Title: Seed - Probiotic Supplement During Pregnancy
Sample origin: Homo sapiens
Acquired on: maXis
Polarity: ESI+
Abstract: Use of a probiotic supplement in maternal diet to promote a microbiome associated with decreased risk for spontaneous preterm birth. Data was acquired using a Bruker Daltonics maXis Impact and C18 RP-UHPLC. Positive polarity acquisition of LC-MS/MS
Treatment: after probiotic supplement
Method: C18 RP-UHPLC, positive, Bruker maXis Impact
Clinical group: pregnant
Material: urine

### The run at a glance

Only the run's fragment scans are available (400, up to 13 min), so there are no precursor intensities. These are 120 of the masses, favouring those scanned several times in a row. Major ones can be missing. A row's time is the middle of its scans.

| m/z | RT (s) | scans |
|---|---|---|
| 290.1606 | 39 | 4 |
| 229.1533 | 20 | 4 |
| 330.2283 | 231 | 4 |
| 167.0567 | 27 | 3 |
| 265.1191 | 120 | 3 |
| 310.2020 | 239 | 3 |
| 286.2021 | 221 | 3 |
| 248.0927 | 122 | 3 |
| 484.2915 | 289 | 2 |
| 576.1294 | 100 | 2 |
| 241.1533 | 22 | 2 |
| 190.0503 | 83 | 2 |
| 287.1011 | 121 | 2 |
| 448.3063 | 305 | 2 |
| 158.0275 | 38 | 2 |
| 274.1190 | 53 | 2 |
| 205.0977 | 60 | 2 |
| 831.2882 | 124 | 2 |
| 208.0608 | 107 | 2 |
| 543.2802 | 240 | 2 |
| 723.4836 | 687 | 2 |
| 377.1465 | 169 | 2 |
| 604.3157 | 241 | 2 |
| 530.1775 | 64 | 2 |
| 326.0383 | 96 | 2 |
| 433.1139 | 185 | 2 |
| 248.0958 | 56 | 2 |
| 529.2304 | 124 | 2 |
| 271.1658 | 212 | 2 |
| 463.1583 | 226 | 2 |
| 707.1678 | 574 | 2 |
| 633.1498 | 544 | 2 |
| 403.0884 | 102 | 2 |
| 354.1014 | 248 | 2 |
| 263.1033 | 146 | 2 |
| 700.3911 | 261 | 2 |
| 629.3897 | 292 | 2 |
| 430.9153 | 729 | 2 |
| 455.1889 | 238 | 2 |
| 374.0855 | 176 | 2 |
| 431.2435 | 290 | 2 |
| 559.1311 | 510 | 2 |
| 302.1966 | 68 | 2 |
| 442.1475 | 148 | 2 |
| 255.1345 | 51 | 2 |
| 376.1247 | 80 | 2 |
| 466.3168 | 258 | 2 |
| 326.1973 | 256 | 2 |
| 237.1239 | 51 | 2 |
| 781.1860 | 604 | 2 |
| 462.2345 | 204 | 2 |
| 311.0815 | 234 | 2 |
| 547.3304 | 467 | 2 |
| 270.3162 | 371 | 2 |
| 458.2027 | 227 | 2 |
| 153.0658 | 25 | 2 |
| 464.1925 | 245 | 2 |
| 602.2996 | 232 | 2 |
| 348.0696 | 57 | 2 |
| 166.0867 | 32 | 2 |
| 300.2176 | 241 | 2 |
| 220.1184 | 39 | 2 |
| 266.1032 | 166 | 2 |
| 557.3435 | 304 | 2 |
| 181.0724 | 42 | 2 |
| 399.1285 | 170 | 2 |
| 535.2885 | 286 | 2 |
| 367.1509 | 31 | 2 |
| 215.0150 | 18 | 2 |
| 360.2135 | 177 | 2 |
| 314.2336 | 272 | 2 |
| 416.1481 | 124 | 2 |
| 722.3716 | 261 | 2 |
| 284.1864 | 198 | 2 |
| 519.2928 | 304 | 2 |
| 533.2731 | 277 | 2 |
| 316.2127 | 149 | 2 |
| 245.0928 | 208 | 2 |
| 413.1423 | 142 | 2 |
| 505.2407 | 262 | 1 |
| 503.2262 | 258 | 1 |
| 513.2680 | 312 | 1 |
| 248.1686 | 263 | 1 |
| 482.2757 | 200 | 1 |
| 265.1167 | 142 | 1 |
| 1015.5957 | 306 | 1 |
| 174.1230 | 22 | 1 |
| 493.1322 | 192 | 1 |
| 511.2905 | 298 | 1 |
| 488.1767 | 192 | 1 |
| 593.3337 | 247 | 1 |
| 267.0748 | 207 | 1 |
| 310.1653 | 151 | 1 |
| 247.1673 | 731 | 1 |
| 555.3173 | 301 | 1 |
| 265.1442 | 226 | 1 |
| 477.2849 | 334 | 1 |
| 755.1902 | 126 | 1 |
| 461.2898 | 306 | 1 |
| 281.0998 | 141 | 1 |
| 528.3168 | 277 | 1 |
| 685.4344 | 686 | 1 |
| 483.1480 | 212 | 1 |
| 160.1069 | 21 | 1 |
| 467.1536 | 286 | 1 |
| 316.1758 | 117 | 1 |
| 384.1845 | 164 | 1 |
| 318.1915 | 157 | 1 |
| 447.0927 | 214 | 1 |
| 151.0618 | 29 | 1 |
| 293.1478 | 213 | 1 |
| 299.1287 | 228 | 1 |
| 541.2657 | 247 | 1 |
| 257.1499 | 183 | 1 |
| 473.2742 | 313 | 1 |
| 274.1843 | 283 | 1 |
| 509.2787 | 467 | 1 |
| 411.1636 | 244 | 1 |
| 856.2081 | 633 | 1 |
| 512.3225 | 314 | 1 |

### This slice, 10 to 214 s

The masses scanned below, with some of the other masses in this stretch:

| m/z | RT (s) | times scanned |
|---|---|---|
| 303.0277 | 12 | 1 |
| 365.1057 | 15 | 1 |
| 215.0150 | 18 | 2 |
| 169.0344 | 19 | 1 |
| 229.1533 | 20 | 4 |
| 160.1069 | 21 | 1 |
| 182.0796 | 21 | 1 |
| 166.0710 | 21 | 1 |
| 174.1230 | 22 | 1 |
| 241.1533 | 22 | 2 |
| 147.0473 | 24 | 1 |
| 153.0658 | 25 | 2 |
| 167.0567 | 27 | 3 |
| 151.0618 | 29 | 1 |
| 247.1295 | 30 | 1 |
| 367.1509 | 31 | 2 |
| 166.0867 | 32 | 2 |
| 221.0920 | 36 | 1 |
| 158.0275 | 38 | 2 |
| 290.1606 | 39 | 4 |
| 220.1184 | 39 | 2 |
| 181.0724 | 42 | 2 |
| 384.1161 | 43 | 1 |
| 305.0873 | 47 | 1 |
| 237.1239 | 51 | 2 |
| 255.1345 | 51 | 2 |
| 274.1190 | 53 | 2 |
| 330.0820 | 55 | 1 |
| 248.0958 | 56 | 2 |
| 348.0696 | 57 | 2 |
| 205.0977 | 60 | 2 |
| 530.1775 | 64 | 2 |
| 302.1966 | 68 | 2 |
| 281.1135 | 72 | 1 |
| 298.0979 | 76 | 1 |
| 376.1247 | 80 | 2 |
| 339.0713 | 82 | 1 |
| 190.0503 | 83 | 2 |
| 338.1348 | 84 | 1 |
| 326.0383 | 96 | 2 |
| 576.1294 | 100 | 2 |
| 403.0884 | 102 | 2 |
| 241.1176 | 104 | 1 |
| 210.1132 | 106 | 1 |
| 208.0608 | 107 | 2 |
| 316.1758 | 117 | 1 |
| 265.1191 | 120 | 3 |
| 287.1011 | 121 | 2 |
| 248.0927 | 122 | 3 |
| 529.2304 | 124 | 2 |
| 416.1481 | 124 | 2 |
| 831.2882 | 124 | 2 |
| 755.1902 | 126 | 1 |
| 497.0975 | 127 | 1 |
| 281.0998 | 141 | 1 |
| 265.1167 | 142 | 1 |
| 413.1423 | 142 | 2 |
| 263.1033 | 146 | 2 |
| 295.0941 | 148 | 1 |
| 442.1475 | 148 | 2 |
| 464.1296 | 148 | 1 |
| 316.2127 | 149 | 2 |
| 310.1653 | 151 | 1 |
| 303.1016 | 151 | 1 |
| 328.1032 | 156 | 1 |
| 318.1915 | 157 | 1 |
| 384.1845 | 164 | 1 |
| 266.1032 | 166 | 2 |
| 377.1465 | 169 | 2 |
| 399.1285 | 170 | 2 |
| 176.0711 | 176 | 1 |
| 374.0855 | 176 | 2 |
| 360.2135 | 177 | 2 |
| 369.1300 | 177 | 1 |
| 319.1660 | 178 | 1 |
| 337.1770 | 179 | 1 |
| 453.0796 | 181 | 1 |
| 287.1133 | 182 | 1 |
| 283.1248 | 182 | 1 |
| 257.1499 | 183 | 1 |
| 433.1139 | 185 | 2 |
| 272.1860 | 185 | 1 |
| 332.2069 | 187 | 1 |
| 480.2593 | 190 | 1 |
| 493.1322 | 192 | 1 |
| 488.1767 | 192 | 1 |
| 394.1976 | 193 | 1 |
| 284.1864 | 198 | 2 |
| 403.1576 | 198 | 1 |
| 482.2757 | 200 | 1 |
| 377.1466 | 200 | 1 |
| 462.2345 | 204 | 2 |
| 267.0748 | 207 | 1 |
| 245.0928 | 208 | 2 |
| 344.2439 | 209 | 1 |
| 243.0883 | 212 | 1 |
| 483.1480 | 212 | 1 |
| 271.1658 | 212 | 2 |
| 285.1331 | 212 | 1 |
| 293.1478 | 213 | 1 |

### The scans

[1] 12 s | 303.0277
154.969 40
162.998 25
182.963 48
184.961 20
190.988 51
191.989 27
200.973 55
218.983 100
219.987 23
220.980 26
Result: Reads as inorganic or metal-containing ion. Confidence 0.80.

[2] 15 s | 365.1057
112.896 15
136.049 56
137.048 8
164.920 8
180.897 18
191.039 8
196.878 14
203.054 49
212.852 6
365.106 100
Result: Likely formula C12H22O11 ([M+Na]+, ion C12H22NaO11+). Confidence 0.77. Likely class: Organooxygen compounds.
Assigned peaks: m/z 203.054 C8H11O6+ | m/z 365.106 C12H22NaO11+ precursor

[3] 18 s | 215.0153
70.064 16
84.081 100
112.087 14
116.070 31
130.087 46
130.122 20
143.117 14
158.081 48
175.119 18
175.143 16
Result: Formula: undetermined. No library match.

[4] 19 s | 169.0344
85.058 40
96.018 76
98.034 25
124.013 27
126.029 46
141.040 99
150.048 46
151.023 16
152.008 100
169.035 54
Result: Mass differences fit NH3 to 152.008, CO to 141.040, HNCO to 126.029, CH3NO to 124.013. Formula: undetermined. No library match.

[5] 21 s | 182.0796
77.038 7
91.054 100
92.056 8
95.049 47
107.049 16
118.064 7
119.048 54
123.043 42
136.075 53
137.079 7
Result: Mass differences fit CH2O2 to 136.075. By mass alone: 107.049 C7H7O+, 77.038 C6H5+. Formula: undetermined. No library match.

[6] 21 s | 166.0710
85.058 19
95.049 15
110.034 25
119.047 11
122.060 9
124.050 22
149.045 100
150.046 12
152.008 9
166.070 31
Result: Likely formula C6H7N5O ([M+H]+, ion C6H8N5O+).

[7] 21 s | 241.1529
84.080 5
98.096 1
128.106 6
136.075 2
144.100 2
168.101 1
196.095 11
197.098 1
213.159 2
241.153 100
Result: Mass differences fit CO to 213.159, C2H7N to 196.095. Formula: undetermined. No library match.

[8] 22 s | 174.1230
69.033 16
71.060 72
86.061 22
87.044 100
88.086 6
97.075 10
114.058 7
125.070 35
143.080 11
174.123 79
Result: Mass differences fit CH5N to 143.080. By mass alone: 87.044 C4H7O2+, 86.061 C4H8NO+. Formula: undetermined. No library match.

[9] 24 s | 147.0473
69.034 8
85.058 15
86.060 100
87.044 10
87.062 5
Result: By mass alone: 87.044 C4H7O2+, 86.060 C4H8NO+, 69.034 C4H5O+. Formula: undetermined. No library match.

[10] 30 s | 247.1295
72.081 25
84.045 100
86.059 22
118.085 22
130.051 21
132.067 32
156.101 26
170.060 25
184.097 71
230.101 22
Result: Likely formula C10H18N2O5 ([M+H]+, ion C10H19N2O5+). A better scan would help confirm this. Confidence 0.75.
Assigned peaks: m/z 72.081 C4H10N+ | m/z 84.045 C4H6NO+ | m/z 130.051 C5H8NO3+ | m/z 184.097 C9H14NO3+ loss of CH5NO2

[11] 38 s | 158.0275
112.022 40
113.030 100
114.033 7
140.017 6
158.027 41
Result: [M+H]+ of C6H7NO2S, probably Cc1ncsc1CC(=O)O. Confidence 0.74.
Candidates for C6H7NO2S [M+H]+, with the chance of each: Cc1ncsc1CC(=O)O (0.74) | other (0.26)
Assigned peaks: m/z 112.022 C5H6NS+ loss of CH2O2 | m/z 140.017 C6H6NOS+ loss of H2O | m/z 158.027 C6H8NO2S+ precursor

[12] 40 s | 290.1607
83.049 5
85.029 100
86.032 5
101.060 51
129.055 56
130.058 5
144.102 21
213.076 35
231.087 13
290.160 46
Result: Tentatively the lipid CAR 6:1;O2 (C13H23NO6, [M+H]+). Confidence 0.75.
Assigned peaks: m/z 83.049 C5H7O+ | m/z 85.029 C4H5O2+ | m/z 101.060 C5H9O2+ | m/z 129.055 C6H9O3+ | m/z 144.102 C7H14NO2+ | m/z 213.076 C10H13O5+ | m/z 231.087 C10H15O6+ loss of C3H9N | m/z 290.160 C13H24NO6+ precursor

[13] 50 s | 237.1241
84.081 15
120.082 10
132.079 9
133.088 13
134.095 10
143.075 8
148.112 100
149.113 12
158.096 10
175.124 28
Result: Likely formula C12H16N2O3 ([M+H]+, ion C12H17N2O3+). Confidence 0.78.
Assigned peaks: m/z 84.081 C5H10N+ | m/z 120.082 C8H10N+ | m/z 148.112 C10H14N+ loss of C2H3NO3 | m/z 158.096 C11H12N+ loss of CH5NO3 | m/z 175.124 C11H15N2+ loss of CH2O3

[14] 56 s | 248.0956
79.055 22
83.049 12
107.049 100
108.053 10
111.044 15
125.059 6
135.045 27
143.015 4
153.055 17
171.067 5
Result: Tentative composition C10H18NO4S+. Confidence 0.77.
Assigned peaks: m/z 79.055 C6H7+ | m/z 83.049 C5H7O+ | m/z 107.049 C7H7O+ | m/z 111.044 C6H7O2+ | m/z 125.059 C7H9O2+ | m/z 135.045 C8H7O2+ | m/z 153.055 C8H9O3+

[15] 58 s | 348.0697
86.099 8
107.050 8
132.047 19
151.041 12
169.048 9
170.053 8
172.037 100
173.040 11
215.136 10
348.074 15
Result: Mass differences fit C6H8O6 to 172.037. By mass alone: 107.050 C7H7O+. Formula: undetermined. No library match.

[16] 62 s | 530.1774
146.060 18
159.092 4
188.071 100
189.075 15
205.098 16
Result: Tentative formulas, best first: C25H28N3O10+, score 0.25. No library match.

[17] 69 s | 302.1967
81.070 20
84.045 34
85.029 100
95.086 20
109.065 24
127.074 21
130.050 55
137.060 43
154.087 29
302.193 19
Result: Likely formula C15H27NO5 ([M+H]+, ion C15H28NO5+). Confidence 0.83. Likely class: Fatty Acyls.
Assigned peaks: m/z 81.070 C6H9+ | m/z 84.045 C4H6NO+ | m/z 85.029 C4H5O2+ | m/z 95.086 C7H11+ | m/z 109.065 C7H9O+ | m/z 130.050 C5H8NO3+ | m/z 137.060 C8H9O2+ | m/z 154.087 C8H12NO2+ | m/z 302.193 C15H28NO5+ precursor

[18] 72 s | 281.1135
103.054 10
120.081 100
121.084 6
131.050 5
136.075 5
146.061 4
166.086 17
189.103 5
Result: Tentatively beta-aspartyl-phenylalanine, NC(CC(=O)NC(Cc1ccccc1)C(=O)O)C(=O)O (C13H16N2O5, [M+H]+). Confidence 0.54.
Candidates for C13H16N2O5 [M+H]+, with the chance of each: beta-aspartyl-phenylalanine, NC(CC(=O)NC(Cc1ccccc1)C(=O)O)C(=O)O (0.54) | Asp-Phe, NC(CC(=O)O)C(=O)NC(Cc1ccccc1)C(=O)O (0.06) | other (0.40)
Assigned peaks: m/z 103.054 C8H7+ | m/z 120.081 C8H10N+ | m/z 131.050 C9H7O+ | m/z 146.061 C9H8NO+ | m/z 166.086 C9H12NO2+ | m/z 189.103 C11H13N2O+ loss of C2H4O4

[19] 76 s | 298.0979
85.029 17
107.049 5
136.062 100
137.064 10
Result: [M+H]+ of C11H15N5O3S; a weak lead is 5'-methylthioadenosine, CSCC1OC(n2cnc3c(N)ncnc32)C(O)C1O or something close to it. Confidence 0.64.
Candidates for C11H15N5O3S [M+H]+, with the chance of each: 5'-methylthioadenosine, CSCC1OC(n2cnc3c(N)ncnc32)C(O)C1O (0.23) | CCSC1OC(n2cnc3c(N)ncnc32)C(O)C1O (in silico) (0.03) | other (0.74)
Assigned peaks: m/z 85.029 C4H5O2+ | m/z 107.049 C7H7O+ | m/z 136.062 C5H6N5+

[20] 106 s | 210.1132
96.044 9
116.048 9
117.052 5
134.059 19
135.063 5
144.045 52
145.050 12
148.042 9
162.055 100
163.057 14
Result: Tentative composition C11H16NO3+. This spectrum alone may not be enough to confirm it. Confidence 0.74.
Assigned peaks: m/z 96.044 C5H6NO+ | m/z 144.045 C9H6NO+ | m/z 162.055 C9H8NO2+

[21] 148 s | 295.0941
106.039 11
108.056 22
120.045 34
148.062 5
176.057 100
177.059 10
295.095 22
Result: The ion is C14H11N6O2+. Confidence 0.97.
Assigned peaks: m/z 108.056 C5H6N3+ | m/z 120.045 C7H6NO+ | m/z 148.062 C6H6N5+ | m/z 176.057 C7H6N5O+ | m/z 295.095 C14H11N6O2+ precursor

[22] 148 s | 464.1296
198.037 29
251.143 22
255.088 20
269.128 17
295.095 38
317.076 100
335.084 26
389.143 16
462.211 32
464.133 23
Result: [M+Na]+ of C19H19N7O6, probably folic acid, Nc1nc(=O)c2nc(CNc3ccc(C(=O)NC(CCC(=O)O)C(=O)O)cc3)cnc2[nH]1. Confidence 0.81.
Candidates for C19H19N7O6 [M+Na]+, with the chance of each: folic acid, Nc1nc(=O)c2nc(CNc3ccc(C(=O)NC(CCC(=O)O)C(=O)O)cc3)cnc2[nH]1 (0.81) | Nc1nc2ncc(CNc3ccc(C(=O)C(CC(N)C(=O)O)C(=O)O)cc3)nc2c(=O)[nH]1 (0.03) | other (0.16)
Assigned peaks: m/z 255.088 C13H11N4O2+ | m/z 269.128 C14H15N5O+• | m/z 335.084 C11H14N5NaO6+• | m/z 464.133 C19H19N7NaO6+ precursor

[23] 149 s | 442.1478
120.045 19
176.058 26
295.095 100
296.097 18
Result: Comes out with scan 22, and the two masses fit one molecule, C19H19N7O6, as [M+Na]+ there and [M+H]+ here. Putatively folic acid (C19H19N7O6, [M+H]+): Nc1nc(=O)c2nc(CNc3ccc(C(=O)NC(CCC(=O)O)C(=O)O)cc3)cnc2[nH]1.
Assigned peaks: m/z 120.045 C7H6NO+ | m/z 295.095 C14H11N6O2+ (*C(=O)c1ccc(NCc2cnc3[nH]c(N)nc(=O)c3n2)cc1)

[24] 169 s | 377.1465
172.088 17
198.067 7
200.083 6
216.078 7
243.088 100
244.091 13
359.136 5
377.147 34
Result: Level 2: Riboflavin | C17H20N4O6 | [M+H]+ | Cc1cc2nc3c(=O)[nH]c(=O)nc-3n(CC(O)C(O)C(O)CO)c2cc1C.
Assigned peaks: m/z 172.088 C10H10N3+ | m/z 198.067 C11H8N3O+ | m/z 200.083 C11H10N3O+ | m/z 243.088 C12H11N4O2+ (*n1c2nc(=O)[nH]c(=O)c-2nc2cc(C)c(C)cc21) | m/z 359.136 C17H19N4O5+ loss of H2O | m/z 377.147 C17H21N4O6+ precursor

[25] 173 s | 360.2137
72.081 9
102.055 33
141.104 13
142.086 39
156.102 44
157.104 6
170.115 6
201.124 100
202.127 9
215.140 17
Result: Likely formula C16H29N3O6 ([M+H]+, ion C16H30N3O6+). Confidence 0.99.
Assigned peaks: m/z 72.081 C4H10N+ | m/z 102.055 C4H8NO2+ | m/z 142.086 C7H12NO2+ | m/z 156.102 C8H14NO2+ | m/z 201.124 C9H17N2O3+ | m/z 215.140 C10H19N2O3+

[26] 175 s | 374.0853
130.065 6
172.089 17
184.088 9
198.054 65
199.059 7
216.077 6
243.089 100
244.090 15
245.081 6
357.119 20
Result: Likely formula C16H17NO8 ([M+Na]+, ion C16H17NNaO8+). Another ion of the same compound would help confirm this. Confidence 0.93.
Assigned peaks: m/z 130.065 C9H8N+ | m/z 172.089 C12H12O+• | m/z 198.054 C10H9NNaO2+ | m/z 243.089 C14H13NO3+• | m/z 245.081 C14H13O4+

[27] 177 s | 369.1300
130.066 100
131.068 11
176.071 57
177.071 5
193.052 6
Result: Appears at about the same time as scan 26, and the two masses fit one molecule, C16H17NO8, as [M+Na]+ there and [M+NH4]+ here. That would make the ion C16H21N2O8+.
Candidates for C16H17NO8 [M+NH4]+, with the chance of each: Indolylacetylglucuronide, O=C(Cc1c[nH]c2ccccc12)OC1OC(C(=O)O)C(O)C(O)C1O (0.13) | O=C(O)Cc1cn(C2OC(C(=O)O)C(O)C(O)C2O)c2ccccc12 (in silico) (0.04) | other (0.83)
Assigned peaks: m/z 130.066 C9H8N+ | m/z 176.071 C10H10NO2+ | m/z 177.071 C14H9+

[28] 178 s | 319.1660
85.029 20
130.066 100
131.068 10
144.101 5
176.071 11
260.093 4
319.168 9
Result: Tentatively C[N+](C)(C)CC(CC(=O)[O-])OC(=O)Cc1c[nH]c2ccccc12 (C17H22N2O4, [M+H]+). Confidence 0.64.
Candidates for C17H22N2O4 [M+H]+, with the chance of each: C[N+](C)(C)CC(CC(=O)[O-])OC(=O)Cc1c[nH]c2ccccc12 (0.64) | other (0.36)
Assigned peaks: m/z 85.029 C4H5O2+ | m/z 130.066 C9H8N+ | m/z 176.071 C10H10NO2+ | m/z 260.093 C14H14NO4+ loss of C3H9N | m/z 319.168 C17H23N2O4+ precursor

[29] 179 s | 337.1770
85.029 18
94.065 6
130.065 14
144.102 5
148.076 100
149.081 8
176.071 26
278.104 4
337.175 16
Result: Tentative composition C17H25N2O5+. Confidence 0.66.
Candidates for C17H24N2O5 [M+H]+, with the chance of each: C[N+](C)(C)CC(CC(=O)[O-])OC(=O)CCC(=O)Nc1ccccc1 (in silico) (0.14) | other (0.86)
Assigned peaks: m/z 85.029 C4H5O2+ | m/z 94.065 C6H8N+ | m/z 130.065 C9H8N+ | m/z 144.102 C7H14NO2+ | m/z 148.076 C9H10NO+ | m/z 176.071 C10H10NO2+ | m/z 337.175 C17H25N2O5+ precursor

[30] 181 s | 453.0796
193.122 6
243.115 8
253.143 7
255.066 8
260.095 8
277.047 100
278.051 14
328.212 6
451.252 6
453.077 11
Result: Likely formula C21H18O10 ([M+Na]+, ion C21H18NaO10+).

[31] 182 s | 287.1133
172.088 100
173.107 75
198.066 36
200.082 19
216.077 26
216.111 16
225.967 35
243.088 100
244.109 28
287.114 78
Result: [M+H]+ of C14H14N4O3, probably 10-(2-hydroxyethyl)-7,8-dimethylbenzo[g]pteridine-2,4-dione, Cc1cc2nc3c(=O)[nH]c(=O)nc-3n(CCO)c2cc1C. Confidence 0.76.
Candidates for C14H14N4O3 [M+H]+, with the chance of each: 10-(2-hydroxyethyl)-7,8-dimethylbenzo[g]pteridine-2,4-dione, Cc1cc2nc3c(=O)[nH]c(=O)nc-3n(CCO)c2cc1C (0.76) | other (0.24)
Assigned peaks: m/z 173.107 C11H13N2+ | m/z 198.066 C11H8N3O+ loss of C3H7NO2 | m/z 200.082 C11H10N3O+ loss of C3H5NO2 | m/z 216.077 C11H10N3O2+ loss of C3H5NO | m/z 243.088 C12H11N4O2+ loss of C2H4O | m/z 244.109 C13H14N3O2+ loss of HNCO | m/z 287.114 C14H15N4O3+ precursor

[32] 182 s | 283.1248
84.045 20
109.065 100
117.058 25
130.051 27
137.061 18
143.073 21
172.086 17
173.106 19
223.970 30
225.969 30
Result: By mass alone: 109.065 C7H9O+, 84.045 C4H6NO+. Possible markers: 84.045 (glutamate or glutamine fragment). Formula: undetermined. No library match.

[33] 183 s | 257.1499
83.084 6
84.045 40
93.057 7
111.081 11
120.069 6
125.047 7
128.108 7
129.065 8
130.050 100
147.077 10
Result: Likely formula C12H20N2O4 ([M+H]+, ion C12H21N2O4+). Confidence 0.71.
Candidates for C12H20N2O4 [M+H]+, with the chance of each: N(2)-[(2E)-3-methylhex-2-enoyl]-glutamine, CCCC(C)=CC(=O)NC(CCC(N)=O)C(=O)O (0.17) | 5-amino-2-(hept-2-enoylamino)-5-oxopentanoic acid, CCCCC=CC(=O)NC(CCC(N)=O)C(=O)O (in silico) (0.06) | other (0.77)
Assigned peaks: m/z 84.045 C4H6NO+ | m/z 111.081 C7H11O+ | m/z 129.065 C5H9N2O2+ | m/z 130.050 C5H8NO3+ | m/z 147.077 C5H11N2O3+

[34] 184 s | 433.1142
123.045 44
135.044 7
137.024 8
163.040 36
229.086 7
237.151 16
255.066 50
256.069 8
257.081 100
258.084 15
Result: The ion is C21H21O10+. Confidence 0.98.
Assigned peaks: m/z 123.045 C7H7O2+ | m/z 135.044 C8H7O2+ | m/z 137.024 C7H5O3+ | m/z 163.040 C9H7O3+ | m/z 229.086 C14H13O3+ | m/z 255.066 C15H11O4+ | m/z 257.081 C15H13O4+

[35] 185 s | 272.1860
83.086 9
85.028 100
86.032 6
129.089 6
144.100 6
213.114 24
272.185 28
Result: The ion is C14H26NO4+. A better scan would help confirm this. Confidence 0.97.
Assigned peaks: m/z 83.086 C6H11+ | m/z 85.028 C4H5O2+ | m/z 272.185 C14H26NO4+ precursor

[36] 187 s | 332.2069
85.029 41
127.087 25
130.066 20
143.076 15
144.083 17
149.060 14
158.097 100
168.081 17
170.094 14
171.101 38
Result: Tentative composition C16H30NO6+. A better scan would help confirm this. Confidence 0.89.
Assigned peaks: m/z 85.029 C4H5O2+ | m/z 130.066 C9H8N+ | m/z 149.060 C9H9O2+ | m/z 158.097 C11H12N+ | m/z 168.081 C12H10N+ | m/z 171.101 C9H15O3+

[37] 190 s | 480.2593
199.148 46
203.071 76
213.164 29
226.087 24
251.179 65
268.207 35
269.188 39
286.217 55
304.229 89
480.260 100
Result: Likely formula C25H37NO8 ([M+H]+, ion C25H38NO8+). Confidence 0.87.
Assigned peaks: m/z 199.148 C15H19+ | m/z 203.071 C12H11O3+ | m/z 213.164 C16H21+ | m/z 226.087 C14H12NO2+ | m/z 251.179 C19H23+ | m/z 268.207 C19H26N+ | m/z 286.217 C19H28NO+ | m/z 480.260 C25H38NO8+ precursor

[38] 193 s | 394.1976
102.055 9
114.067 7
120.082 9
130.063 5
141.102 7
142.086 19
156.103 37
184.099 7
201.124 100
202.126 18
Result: By mass alone: 156.103 C8H14NO2+, 142.086 C7H12NO2+, 141.102 C7H13N2O+, 114.067 C4H8N3O+, 102.055 C4H8NO2+. Formula: undetermined. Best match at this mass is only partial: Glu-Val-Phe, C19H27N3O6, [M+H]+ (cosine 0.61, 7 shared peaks).

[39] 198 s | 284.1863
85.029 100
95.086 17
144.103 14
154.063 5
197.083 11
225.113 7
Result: acylcarnitine; CAR 8:2; C15H25NO4; [M+H]+. Double-bond position and branching are not determined.
Assigned peaks: m/z 85.029 C4H5O2+ | m/z 95.086 C7H11+ | m/z 144.103 C7H14NO2+ | m/z 225.113 C12H17O4+ loss of C3H9N

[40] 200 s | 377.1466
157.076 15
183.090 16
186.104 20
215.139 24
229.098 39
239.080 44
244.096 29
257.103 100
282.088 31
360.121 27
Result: [M+H]+ of C17H20N4O6, probably Riboflavin, Cc1cc2nc3c(=O)[nH]c(=O)nc-3n(CC(O)C(O)C(O)CO)c2cc1C. Confidence 0.76. Likely class: Pteridines and derivatives.
Candidates for C17H20N4O6 [M+H]+, with the chance of each: Riboflavin, Cc1cc2nc3c(=O)[nH]c(=O)nc-3n(CC(O)C(O)C(O)CO)c2cc1C (0.76) | other (0.24)
Assigned peaks: m/z 157.076 C10H9N2+ | m/z 186.104 C11H12N3+ | m/z 229.098 C13H13N2O2+ | m/z 244.096 C14H14NO3+ | m/z 282.088 C15H12N3O3+

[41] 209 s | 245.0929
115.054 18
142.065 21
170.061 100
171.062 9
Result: Likely formula C13H12N2O3 ([M+H]+, ion C13H13N2O3+). Confidence 1.00.
Assigned peaks: m/z 115.054 C9H7+ | m/z 142.065 C10H8N+ | m/z 170.061 C11H8NO+ loss of C2H5NO2

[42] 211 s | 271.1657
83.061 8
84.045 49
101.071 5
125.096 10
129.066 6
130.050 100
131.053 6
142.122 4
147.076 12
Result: Likely formula C13H22N2O4 ([M+H]+, ion C13H23N2O4+). Confidence 0.94. Likely class: Carboxylic acids and derivatives.
Assigned peaks: m/z 83.061 C4H7N2+ | m/z 84.045 C4H6NO+ | m/z 101.071 C4H9N2O+ | m/z 125.096 C8H13O+ | m/z 129.066 C5H9N2O2+ | m/z 130.050 C5H8NO3+ | m/z 142.122 C8H16NO+ | m/z 147.076 C5H11N2O3+

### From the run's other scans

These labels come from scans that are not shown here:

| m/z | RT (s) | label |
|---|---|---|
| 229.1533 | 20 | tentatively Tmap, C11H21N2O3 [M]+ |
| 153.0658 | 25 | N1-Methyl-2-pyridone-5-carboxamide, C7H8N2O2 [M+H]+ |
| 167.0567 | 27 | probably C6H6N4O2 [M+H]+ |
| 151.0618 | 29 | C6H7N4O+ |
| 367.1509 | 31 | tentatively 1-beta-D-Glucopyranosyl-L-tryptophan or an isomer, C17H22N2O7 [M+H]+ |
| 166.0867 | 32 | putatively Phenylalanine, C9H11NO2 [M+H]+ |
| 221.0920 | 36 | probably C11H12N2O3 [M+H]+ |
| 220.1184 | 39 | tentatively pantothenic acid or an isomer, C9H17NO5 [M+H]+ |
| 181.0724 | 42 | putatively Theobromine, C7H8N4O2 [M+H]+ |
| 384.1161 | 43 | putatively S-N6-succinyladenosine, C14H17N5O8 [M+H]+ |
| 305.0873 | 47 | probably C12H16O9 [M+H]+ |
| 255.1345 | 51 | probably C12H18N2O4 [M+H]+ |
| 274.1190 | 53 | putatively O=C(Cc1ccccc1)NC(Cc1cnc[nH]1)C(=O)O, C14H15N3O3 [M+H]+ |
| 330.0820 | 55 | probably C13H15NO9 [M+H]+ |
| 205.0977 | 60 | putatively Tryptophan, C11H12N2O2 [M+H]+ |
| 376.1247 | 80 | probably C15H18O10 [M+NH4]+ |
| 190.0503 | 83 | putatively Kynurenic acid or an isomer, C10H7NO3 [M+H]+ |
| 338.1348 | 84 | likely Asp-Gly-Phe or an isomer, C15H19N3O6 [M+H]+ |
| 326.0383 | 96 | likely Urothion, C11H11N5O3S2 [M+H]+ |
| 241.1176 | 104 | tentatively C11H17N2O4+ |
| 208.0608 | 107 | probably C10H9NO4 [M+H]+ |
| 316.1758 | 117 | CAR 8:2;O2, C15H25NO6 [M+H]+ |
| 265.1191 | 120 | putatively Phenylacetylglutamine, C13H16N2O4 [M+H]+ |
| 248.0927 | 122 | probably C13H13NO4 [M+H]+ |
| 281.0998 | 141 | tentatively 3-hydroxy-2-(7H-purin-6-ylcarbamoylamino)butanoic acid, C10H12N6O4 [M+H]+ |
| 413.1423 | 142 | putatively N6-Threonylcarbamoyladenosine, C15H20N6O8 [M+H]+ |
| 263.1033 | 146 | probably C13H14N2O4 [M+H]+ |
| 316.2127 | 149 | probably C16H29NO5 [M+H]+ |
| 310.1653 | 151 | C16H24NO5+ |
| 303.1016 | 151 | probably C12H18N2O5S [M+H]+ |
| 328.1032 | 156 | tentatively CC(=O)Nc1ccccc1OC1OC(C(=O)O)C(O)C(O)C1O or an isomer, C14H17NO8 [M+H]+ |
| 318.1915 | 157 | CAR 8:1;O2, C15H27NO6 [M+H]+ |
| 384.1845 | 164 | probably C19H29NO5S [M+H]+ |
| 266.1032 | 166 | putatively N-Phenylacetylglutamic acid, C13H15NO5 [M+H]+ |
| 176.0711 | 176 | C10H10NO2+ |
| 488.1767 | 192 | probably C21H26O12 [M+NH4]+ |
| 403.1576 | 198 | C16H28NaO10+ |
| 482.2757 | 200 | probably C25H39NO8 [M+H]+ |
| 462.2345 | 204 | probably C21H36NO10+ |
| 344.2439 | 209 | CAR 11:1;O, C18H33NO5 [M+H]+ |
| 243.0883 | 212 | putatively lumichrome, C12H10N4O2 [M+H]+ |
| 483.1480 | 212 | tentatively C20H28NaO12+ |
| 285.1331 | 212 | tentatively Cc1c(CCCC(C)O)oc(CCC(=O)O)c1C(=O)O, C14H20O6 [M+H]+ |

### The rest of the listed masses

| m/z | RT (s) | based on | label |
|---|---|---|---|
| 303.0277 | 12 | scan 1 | probably an inorganic or metal-containing ion |
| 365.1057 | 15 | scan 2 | probably C12H22O11 [M+Na]+ |
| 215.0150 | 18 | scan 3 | unlabelled |
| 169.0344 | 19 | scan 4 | unlabelled |
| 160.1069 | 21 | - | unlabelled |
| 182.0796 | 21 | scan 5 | unlabelled |
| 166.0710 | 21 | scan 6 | probably C6H7N5O [M+H]+ |
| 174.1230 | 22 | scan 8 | unlabelled |
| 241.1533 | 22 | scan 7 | unlabelled |
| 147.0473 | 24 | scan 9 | unlabelled |
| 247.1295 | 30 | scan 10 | probably C10H18N2O5 [M+H]+ |
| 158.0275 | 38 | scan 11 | likely Cc1ncsc1CC(=O)O, C6H7NO2S [M+H]+ |
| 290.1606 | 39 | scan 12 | tentatively CAR 6:1;O2, C13H23NO6 [M+H]+ |
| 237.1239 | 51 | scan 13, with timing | probably [M+H-H2O]+ of the molecule that gives 255.1345 (C12H18N2O4) |
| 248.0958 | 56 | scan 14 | tentatively C10H18NO4S+ |
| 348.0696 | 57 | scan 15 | unlabelled |
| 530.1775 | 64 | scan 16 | unlabelled |
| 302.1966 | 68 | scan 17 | probably C15H27NO5 [M+H]+ |
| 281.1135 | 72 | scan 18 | tentatively beta-aspartyl-phenylalanine, C13H16N2O5 [M+H]+ |
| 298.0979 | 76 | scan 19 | tentatively 5'-methylthioadenosine or an isomer, C11H15N5O3S [M+H]+ |
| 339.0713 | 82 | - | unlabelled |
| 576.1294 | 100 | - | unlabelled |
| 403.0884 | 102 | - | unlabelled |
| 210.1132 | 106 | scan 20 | tentatively C11H16NO3+ |
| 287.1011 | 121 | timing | probably [M+Na]+ of the molecule that gives 265.1191 (putatively Phenylacetylglutamine) |
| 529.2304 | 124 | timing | probably [2M+H]+ of the molecule that gives 265.1191 (putatively Phenylacetylglutamine) |
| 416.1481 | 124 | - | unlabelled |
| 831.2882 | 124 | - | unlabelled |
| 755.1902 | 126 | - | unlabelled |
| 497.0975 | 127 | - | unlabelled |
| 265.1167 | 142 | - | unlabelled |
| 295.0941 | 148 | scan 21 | C14H11N6O2+ |
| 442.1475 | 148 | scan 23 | putatively folic acid, C19H19N7O6 [M+H]+ |
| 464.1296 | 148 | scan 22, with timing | probably [M+Na]+ of the molecule that gives 442.1475 (putatively folic acid) |
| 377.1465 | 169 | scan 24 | putatively Riboflavin, C17H20N4O6 [M+H]+ |
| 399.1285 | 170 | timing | probably [M+Na]+ of the molecule that gives 377.1465 (putatively Riboflavin) |
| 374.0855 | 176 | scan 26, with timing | probably [M+Na]+ of the molecule that gives 369.1300 (C16H17NO8) |
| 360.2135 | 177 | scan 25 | probably C16H29N3O6 [M+H]+ |
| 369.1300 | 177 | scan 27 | probably C16H17NO8 [M+NH4]+ |
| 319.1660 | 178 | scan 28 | tentatively C[N+](C)(C)CC(CC(=O)[O-])OC(=O)Cc1c[nH]c2ccccc12, C17H22N2O4 [M+H]+ |
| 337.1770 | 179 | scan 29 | tentatively C17H25N2O5+ |
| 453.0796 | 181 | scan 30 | probably C21H18O10 [M+Na]+ |
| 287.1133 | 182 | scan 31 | likely 10-(2-hydroxyethyl)-7,8-dimethylbenzo[g]pteridine-2,4-dione, C14H14N4O3 [M+H]+ |
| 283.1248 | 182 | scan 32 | unlabelled |
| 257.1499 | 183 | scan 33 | probably C12H20N2O4 [M+H]+ |
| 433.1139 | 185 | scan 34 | C21H21O10+ |
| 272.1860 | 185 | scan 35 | probably C14H26NO4+ |
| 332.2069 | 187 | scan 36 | tentatively C16H30NO6+ |
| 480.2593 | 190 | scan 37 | probably C25H37NO8 [M+H]+ |
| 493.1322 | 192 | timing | probably [M+Na]+ of the molecule that gives 488.1767 (C21H26O12) |
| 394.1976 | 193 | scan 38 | unlabelled |
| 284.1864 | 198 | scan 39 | CAR 8:2, C15H25NO4 [M+H]+ |
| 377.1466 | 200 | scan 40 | likely Riboflavin, C17H20N4O6 [M+H]+ |
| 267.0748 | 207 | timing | probably [M+Na]+ of the molecule that gives 245.0928 (C13H12N2O3) |
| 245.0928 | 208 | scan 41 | probably C13H12N2O3 [M+H]+ |
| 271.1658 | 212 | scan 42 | probably C13H22N2O4 [M+H]+ |
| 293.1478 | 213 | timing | probably [M+Na]+ of the molecule that gives 271.1658 (C13H22N2O4) |

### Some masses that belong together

- At 51 s, 2 masses probably come from one molecule, C12H18N2O4: 255.1345 [M+H]+ and 237.1239 [M+H-H2O]+.
- At 120 s, 3 masses probably come from one molecule, putatively Phenylacetylglutamine (C13H16N2O4): 265.1191 [M+H]+, 287.1011 [M+Na]+ and 529.2304 [2M+H]+.
- At 148 s, 2 masses probably come from one molecule, putatively folic acid (C19H19N7O6): 442.1475 [M+H]+ and 464.1296 [M+Na]+.
- At 169 s, 2 masses probably come from one molecule, putatively Riboflavin (C17H20N4O6): 377.1465 [M+H]+ and 399.1285 [M+Na]+.
- At 177 s, 2 masses probably come from one molecule, C16H17NO8: 369.1300 [M+NH4]+ and 374.0855 [M+Na]+.
- At 192 s, 2 masses probably come from one molecule, C21H26O12: 488.1767 [M+NH4]+ and 493.1322 [M+Na]+.
- At 208 s, 2 masses probably come from one molecule, C13H12N2O3: 245.0928 [M+H]+ and 267.0748 [M+Na]+.
- At 212 s, 2 masses probably come from one molecule, C13H22N2O4: 271.1658 [M+H]+ and 293.1478 [M+Na]+.